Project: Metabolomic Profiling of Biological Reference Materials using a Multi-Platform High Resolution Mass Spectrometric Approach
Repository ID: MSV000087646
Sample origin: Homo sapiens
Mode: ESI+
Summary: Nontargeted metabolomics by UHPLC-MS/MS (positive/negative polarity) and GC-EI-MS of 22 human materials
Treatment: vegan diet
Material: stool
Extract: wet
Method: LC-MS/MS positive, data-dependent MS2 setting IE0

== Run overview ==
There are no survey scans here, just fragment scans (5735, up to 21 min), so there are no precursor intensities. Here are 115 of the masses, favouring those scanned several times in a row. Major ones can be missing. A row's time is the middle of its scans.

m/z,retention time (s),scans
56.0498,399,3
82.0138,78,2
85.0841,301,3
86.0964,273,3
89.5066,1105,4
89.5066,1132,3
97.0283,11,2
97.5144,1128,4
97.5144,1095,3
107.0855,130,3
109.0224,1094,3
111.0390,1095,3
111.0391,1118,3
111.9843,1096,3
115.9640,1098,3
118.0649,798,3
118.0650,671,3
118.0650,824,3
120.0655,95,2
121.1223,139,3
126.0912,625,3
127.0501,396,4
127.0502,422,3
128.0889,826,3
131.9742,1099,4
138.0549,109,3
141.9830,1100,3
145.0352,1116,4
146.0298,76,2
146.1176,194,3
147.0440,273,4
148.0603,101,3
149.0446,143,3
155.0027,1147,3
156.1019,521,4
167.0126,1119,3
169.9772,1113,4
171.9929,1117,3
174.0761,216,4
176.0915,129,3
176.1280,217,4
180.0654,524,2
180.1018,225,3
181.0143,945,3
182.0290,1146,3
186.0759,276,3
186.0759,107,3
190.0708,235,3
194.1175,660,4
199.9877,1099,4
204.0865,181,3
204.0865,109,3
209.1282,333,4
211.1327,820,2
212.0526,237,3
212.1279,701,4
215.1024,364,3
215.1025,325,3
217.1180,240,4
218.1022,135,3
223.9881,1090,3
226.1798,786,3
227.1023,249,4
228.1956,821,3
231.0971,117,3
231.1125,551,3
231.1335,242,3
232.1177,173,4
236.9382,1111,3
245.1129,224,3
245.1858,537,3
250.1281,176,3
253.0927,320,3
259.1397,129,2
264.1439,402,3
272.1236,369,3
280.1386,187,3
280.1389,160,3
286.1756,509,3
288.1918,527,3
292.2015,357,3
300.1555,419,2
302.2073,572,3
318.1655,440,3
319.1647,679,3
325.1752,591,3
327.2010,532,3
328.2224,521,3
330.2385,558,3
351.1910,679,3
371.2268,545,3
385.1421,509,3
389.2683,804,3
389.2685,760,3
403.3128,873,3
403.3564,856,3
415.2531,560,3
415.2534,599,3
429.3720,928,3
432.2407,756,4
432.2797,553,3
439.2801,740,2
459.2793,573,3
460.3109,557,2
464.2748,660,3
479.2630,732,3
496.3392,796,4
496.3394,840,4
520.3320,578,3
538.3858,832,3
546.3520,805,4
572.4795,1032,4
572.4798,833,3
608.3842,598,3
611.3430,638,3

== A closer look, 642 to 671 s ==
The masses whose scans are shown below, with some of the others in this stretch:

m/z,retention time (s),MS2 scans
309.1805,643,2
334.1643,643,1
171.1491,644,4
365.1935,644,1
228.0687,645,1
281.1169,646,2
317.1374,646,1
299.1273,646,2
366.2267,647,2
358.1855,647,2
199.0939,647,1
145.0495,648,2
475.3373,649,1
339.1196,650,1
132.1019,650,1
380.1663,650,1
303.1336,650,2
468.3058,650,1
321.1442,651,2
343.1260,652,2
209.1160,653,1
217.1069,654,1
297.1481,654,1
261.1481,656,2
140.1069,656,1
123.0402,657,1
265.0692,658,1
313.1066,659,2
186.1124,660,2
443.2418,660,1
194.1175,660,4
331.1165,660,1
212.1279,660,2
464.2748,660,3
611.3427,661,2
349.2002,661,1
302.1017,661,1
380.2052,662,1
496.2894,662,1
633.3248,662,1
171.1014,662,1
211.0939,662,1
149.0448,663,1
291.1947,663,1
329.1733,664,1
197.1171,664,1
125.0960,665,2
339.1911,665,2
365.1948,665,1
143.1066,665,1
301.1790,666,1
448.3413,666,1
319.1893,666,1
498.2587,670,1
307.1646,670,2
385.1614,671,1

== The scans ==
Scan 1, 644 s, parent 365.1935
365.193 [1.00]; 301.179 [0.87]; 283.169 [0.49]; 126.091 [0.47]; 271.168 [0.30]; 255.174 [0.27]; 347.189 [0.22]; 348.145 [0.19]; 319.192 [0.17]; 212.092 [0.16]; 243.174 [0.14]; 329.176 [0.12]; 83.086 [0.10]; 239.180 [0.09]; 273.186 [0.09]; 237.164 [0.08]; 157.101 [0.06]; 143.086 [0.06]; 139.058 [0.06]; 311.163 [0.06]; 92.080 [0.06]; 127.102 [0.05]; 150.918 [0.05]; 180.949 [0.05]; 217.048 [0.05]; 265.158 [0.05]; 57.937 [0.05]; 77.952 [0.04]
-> Tentative composition C18H30NaO6+. Another ion of the same compound would help confirm this.

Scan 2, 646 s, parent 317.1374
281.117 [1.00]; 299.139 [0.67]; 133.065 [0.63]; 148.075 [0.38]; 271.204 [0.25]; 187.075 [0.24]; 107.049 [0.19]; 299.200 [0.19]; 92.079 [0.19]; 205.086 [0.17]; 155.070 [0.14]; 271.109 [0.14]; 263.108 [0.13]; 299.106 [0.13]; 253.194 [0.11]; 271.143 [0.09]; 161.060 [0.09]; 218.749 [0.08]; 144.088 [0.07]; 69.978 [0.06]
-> Tentative composition C18H21O5+.
Peak assignments:
281.117: C18H17O3+
205.086: C12H13O3+
187.075: C12H11O2+
161.060: C10H9O2+
155.070: C8H11O3+
133.065: C9H9O+
107.049: C7H7O+

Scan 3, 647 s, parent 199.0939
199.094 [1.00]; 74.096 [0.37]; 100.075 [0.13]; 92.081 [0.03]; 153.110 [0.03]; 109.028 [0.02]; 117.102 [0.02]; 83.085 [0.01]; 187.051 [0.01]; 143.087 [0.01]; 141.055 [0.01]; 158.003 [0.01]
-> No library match. No confident formula.

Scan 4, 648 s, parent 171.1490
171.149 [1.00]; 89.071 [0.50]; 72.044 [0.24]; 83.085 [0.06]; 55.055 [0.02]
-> Ion C9H19N2O+, likely [M+H]+ of C9H18N2O; structure open.
Structure candidates for C9H18N2O [M+H]+, most likely first:
3-Cyclohexyl-1,1-dimethylurea, CN(C)C(=O)NC1CCCCC1 (0.28)
something else (0.72)
Peak assignments:
171.149: C9H19N2O+ precursor
89.071: C3H9N2O+
83.085: C6H11+
72.044: C3H6NO+

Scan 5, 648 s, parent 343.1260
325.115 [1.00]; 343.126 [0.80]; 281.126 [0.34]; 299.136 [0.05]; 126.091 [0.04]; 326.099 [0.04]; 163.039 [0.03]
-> Tentative composition C16H20N2NaO5+. Another ion of the same compound would help confirm this.
Peak assignments:
343.126: C16H20N2NaO5+ precursor
325.115: C16H18N2NaO4+
299.136: C15H20N2NaO3+
281.126: C15H18N2NaO2+
126.091: C7H12NO+

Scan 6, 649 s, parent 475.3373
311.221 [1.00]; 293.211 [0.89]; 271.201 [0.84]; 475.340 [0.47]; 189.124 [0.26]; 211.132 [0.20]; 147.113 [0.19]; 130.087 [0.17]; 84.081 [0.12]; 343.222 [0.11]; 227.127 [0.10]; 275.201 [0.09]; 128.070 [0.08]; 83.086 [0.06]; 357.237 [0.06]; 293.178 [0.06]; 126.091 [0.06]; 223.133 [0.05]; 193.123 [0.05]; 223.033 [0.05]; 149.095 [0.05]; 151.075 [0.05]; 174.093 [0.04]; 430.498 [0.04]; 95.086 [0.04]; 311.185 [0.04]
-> Tentative composition C24H47N2O7+.
Peak assignments:
475.340: C24H47N2O7+ precursor
343.222: C17H31N2O5+
311.221: C18H31O4+
271.201: C14H27N2O3+
227.127: C12H19O4+
223.133: C13H19O3+
211.132: C12H19O3+
193.123: C12H17O2+
189.124: C8H17N2O3+
151.075: C9H11O2+
149.095: C10H13O+
147.113: C6H15N2O2+
130.087: C6H12NO2+
128.070: C6H10NO2+
126.091: C7H12NO+
84.081: C5H10N+
83.086: C6H11+

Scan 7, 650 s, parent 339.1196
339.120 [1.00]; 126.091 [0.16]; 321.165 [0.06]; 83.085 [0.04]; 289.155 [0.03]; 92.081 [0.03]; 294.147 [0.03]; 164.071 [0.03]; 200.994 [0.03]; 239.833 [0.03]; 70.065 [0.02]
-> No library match. No confident formula. Small ions: 126.091 C7H12NO+, 83.085 C6H11+, 70.065 C4H8N+.

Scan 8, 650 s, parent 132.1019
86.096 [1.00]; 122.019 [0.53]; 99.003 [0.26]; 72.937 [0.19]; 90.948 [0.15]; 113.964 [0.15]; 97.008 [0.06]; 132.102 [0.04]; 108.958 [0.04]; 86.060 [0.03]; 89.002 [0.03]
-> Ion C6H14NO2+, likely [M+H]+ of C6H13NO2; structure open. Some main peaks are unassigned, so the spectrum may be mixed.

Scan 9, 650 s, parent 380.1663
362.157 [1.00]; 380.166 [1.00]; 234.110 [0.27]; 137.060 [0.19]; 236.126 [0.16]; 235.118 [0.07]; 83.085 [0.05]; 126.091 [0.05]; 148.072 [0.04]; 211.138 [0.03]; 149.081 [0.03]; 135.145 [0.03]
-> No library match. Ranked ion formulas (unconfirmed): C17H27NNaO7+ 0.54; C14H26N3O9+ 0.43. The first would be C17H27NO7 as [M+Na]+. Under C17H27NNaO7+: assigned product ions: 362.157 C17H25NNaO6+, 236.126 C11H19NNaO3+, 235.118 C10H19O6+, 234.110 C11H17NNaO3+, 148.072 C7H11NNaO+, 137.060 C8H9O2+, 126.091 C7H12NO+, 83.085 C6H11+. Neutral losses: H2O to 362.157, C6H10O4 to 234.110.

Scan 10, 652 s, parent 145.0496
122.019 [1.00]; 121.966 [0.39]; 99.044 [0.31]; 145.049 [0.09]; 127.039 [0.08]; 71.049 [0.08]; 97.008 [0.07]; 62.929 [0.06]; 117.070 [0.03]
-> The ion is C6H9O4+. Some main peaks are unassigned, so the spectrum may be mixed.

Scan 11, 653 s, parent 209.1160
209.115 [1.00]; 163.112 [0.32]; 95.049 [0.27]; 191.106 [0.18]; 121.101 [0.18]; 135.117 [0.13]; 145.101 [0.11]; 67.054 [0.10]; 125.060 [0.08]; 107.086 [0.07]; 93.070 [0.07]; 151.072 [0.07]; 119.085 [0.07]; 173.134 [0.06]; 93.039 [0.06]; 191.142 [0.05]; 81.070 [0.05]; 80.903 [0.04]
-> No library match. No confident formula. Neutral losses: H2O to 191.106, CH2O2 to 163.112. Small ions: 163.112 C11H15O+, 145.101 C11H13+, 135.117 C10H15+, 125.060 C7H9O2+, 121.101 C9H13+, 119.085 C9H11+, 107.086 C8H11+, 95.049 C6H7O+, 93.070 C7H9+, 81.070 C6H9+, 67.054 C5H7+.

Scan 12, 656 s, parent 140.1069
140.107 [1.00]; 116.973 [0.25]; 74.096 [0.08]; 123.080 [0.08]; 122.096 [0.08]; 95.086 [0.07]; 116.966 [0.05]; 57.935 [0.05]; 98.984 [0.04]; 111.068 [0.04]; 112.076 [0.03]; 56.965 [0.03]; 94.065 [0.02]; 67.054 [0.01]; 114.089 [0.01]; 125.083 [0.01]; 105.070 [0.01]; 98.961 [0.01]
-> Ion C8H14NO+, likely [M+H]+ of C8H13NO; structure open.

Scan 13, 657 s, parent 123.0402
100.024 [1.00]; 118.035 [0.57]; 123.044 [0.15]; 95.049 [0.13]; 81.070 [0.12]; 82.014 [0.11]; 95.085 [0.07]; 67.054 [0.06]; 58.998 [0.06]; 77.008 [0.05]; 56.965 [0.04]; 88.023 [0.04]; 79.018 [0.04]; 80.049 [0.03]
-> Reads as magnesium adduct ion (MgC4H7N2O+).

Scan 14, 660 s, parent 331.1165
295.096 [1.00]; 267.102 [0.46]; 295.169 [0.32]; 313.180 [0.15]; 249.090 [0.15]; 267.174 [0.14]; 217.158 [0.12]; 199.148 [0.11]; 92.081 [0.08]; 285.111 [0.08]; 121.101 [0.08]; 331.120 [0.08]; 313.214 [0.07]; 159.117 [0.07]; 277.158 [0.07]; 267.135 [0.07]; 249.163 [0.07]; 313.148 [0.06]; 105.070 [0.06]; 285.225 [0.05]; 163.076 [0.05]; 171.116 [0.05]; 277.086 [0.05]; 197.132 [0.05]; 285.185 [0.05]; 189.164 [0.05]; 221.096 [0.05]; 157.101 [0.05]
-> Tentative composition C18H19O6+.
Peak assignments:
331.120: C18H19O6+ precursor
295.096: C18H15O4+
285.111: C17H17O4+
277.086: C18H13O3+
267.102: C17H15O3+
249.090: C17H13O2+
221.096: C16H13O+
199.148: C15H19+
197.132: C15H17+
171.116: C13H15+
163.076: C10H11O2+
159.117: C12H15+
157.101: C12H13+
121.101: C9H13+
105.070: C8H9+

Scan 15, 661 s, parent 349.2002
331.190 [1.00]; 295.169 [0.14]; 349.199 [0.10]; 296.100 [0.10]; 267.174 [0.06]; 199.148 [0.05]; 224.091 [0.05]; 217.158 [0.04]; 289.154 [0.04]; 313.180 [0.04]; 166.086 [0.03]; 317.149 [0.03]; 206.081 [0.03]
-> Ion C20H29O5+, likely [M+H]+ of C20H28O5; structure open. This scan alone may not settle the call.
Structure candidates for C20H28O5 [M+H]+, most likely first:
C=C1C(=O)C23C(O)CC4C(C)(C)CCCC4(CO)C2C(=O)CC1C3O (0.13)
something else (0.87)
Peak assignments:
349.199: C20H29O5+ precursor
331.190: C20H27O4+
295.169: C20H23O2+
267.174: C19H23O+
217.158: C15H21O+
199.148: C15H19+

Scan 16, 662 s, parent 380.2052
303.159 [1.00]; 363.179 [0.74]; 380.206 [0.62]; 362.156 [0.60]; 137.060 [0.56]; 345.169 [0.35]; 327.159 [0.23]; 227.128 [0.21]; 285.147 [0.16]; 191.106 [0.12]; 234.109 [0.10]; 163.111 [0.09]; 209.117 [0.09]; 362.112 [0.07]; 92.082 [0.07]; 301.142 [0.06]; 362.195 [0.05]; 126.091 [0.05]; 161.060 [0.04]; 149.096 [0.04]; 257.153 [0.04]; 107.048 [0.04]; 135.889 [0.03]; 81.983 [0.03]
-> Ion C20H30NO6+, likely [M+NH4]+ of C20H26O6; structure open.
Peak assignments:
380.206: C20H30NO6+ precursor
363.179: C20H27O6+
345.169: C20H25O5+
327.159: C20H23O4+
303.159: C18H23O4+
257.153: C17H21O2+
227.128: C12H19O4+
209.117: C12H17O3+
191.106: C12H15O2+
163.111: C11H15O+
161.060: C10H9O2+
149.096: C10H13O+
137.060: C8H9O2+

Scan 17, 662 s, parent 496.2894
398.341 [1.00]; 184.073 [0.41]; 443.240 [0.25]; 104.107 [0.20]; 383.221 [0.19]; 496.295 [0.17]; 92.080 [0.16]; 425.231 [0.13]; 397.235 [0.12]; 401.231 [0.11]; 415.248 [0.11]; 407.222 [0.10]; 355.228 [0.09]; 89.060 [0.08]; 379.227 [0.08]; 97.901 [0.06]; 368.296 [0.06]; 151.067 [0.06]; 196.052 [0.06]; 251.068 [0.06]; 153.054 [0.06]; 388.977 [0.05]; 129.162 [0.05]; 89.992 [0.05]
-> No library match. No confident formula. Small ions: 153.054 C8H9O3+, 104.107 C5H14NO+, 89.060 C4H9O2+.

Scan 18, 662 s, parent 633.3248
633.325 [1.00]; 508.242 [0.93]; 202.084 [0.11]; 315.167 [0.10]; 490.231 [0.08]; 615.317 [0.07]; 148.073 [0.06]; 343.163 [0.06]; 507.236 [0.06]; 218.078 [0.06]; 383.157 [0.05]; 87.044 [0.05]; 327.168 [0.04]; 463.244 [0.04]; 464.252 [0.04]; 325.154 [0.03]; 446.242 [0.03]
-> Ion C33H46N4NaO7+, likely [M+Na]+ of C33H46N4O7; structure open. Likely class: Tetrapyrroles and derivatives. Another ion of the same compound would help confirm this.
Peak assignments:
633.325: C33H46N4NaO7+ precursor
615.317: C33H44N4NaO6+
508.242: C26H35N3NaO6+
490.231: C26H33N3NaO5+
464.252: C25H35N3NaO4+
343.163: C17H24N2NaO4+
327.168: C17H24N2NaO3+
218.078: C10H13NNaO3+
202.084: C10H13NNaO2+
148.073: C7H11NNaO+
87.044: C4H7O2+

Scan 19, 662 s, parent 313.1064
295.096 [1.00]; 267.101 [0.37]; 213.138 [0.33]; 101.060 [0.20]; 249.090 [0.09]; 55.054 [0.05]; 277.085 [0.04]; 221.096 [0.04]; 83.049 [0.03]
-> Ion C18H17O5+, likely [M+H]+ of C18H16O5; structure open.
Peak assignments:
295.096: C18H15O4+
277.085: C18H13O3+
267.101: C17H15O3+
249.090: C17H13O2+
101.060: C5H9O2+
55.054: C4H7+

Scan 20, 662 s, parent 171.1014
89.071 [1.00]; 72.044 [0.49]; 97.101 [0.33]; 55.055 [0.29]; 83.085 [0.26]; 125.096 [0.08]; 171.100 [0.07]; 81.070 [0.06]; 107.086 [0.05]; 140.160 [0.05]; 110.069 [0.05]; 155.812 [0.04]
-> The ion is C9H15O3+.

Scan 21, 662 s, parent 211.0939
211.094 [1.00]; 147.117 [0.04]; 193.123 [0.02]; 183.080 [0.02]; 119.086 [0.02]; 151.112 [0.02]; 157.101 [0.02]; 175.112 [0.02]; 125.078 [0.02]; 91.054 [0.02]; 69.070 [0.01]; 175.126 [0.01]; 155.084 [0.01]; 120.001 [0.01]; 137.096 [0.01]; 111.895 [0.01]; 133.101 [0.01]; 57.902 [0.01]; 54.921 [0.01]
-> Tentative composition C9H16NaO4+. This scan alone may not settle the call.

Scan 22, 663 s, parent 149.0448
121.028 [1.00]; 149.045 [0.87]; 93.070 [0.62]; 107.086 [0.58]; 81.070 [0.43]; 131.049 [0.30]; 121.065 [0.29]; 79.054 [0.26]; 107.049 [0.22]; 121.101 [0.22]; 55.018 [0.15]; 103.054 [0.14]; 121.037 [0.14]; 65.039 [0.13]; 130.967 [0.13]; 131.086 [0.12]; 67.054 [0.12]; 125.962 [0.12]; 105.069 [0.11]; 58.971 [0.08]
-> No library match. No confident formula. Small ions: 79.054 C6H7+, 55.018 C3H3O+.

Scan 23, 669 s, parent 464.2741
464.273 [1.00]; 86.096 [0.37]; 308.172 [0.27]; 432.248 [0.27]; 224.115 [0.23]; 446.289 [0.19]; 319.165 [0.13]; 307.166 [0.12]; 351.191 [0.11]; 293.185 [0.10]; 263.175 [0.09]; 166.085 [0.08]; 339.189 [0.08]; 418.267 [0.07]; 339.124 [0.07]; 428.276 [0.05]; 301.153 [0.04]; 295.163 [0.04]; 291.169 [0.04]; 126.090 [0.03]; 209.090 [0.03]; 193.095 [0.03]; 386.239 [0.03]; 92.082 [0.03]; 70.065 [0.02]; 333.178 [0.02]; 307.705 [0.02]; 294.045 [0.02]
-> Ion C24H38N3O6+, likely [M+H]+ of C24H37N3O6; structure open.
Peak assignments:
464.273: C24H38N3O6+ precursor
432.248: C23H34N3O5+
351.191: C18H27N2O5+
319.165: C17H23N2O4+
308.172: C16H24N2O4+•
307.166: C16H23N2O4+
301.153: C14H23NO6+•
293.185: C16H25N2O3+
291.169: C16H23N2O3+
263.175: C15H23N2O2+
224.115: C11H16N2O3+•
126.090: C7H12NO+
86.096: C5H12N+
70.065: C4H8N+

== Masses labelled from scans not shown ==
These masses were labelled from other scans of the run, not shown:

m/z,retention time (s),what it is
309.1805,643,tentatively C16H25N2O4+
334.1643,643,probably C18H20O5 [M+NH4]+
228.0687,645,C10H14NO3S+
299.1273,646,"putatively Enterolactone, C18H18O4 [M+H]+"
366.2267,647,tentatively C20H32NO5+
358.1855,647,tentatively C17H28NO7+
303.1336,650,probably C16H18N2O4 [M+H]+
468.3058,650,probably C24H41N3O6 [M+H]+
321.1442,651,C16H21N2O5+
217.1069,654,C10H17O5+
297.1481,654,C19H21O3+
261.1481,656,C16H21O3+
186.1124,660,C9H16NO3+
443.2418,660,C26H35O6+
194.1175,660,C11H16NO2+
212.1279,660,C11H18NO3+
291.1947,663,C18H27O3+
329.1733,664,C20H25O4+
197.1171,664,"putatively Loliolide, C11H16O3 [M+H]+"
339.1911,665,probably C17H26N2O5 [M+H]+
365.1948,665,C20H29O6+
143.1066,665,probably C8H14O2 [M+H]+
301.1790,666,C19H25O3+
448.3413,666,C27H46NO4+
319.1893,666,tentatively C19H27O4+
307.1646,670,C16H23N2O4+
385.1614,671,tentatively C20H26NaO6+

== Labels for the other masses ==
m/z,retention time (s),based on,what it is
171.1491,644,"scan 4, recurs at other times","probably C9H18N2O [M+H]+ (perhaps background, or a peak's tail)"
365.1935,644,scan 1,tentatively C18H30NaO6+
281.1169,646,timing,probably [M+H-H2O]+ of the molecule that gives 299.1273 (putatively Enterolactone)
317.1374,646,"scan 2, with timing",probably [M+H]+ of the molecule that gives 334.1643 (C18H20O5)
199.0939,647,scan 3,unknown
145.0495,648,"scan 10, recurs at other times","probably C6H9O4+ (the spectrum may be mixed) (perhaps background, or a peak's tail)"
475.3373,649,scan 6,tentatively C24H47N2O7+
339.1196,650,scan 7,unknown
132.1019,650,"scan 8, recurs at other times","probably C6H13NO2 [M+H]+ (the spectrum may be mixed) (perhaps background, or a peak's tail)"
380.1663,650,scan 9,unknown
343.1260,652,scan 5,tentatively C16H20N2NaO5+
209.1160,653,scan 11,unknown
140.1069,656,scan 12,probably C8H13NO [M+H]+
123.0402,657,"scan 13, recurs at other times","probably a magnesium adduct ion (perhaps background, or a peak's tail)"
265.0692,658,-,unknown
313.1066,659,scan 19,probably C18H16O5 [M+H]+
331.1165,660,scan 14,tentatively C18H19O6+
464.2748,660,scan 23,probably C24H37N3O6 [M+H]+
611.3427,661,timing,probably [M+H]+ of the molecule that gives 633.3248 (C33H46N4O7)
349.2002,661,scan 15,probably C20H28O5 [M+H]+
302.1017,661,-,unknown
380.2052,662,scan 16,probably C20H26O6 [M+NH4]+
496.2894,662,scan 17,unknown
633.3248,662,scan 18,probably C33H46N4O7 [M+Na]+
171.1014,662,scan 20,probably C9H15O3+
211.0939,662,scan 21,tentatively C9H16NaO4+
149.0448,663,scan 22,unknown
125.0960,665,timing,probably [M+H-H2O]+ of the molecule that gives 143.1066 (C8H14O2)
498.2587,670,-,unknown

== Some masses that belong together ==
- At 643 s, 2 masses probably come from one molecule, C18H20O5: 334.1643 [M+NH4]+ and 317.1374 [M+H]+.
- At 646 s, 2 masses probably come from one molecule, putatively Enterolactone (C18H18O4): 299.1273 [M+H]+ and 281.1169 [M+H-H2O]+.
- At 662 s, 2 masses probably come from one molecule, C33H46N4O7: 633.3248 [M+Na]+ and 611.3427 [M+H]+.
- At 665 s, 2 masses probably come from one molecule, C8H14O2: 143.1066 [M+H]+ and 125.0960 [M+H-H2O]+.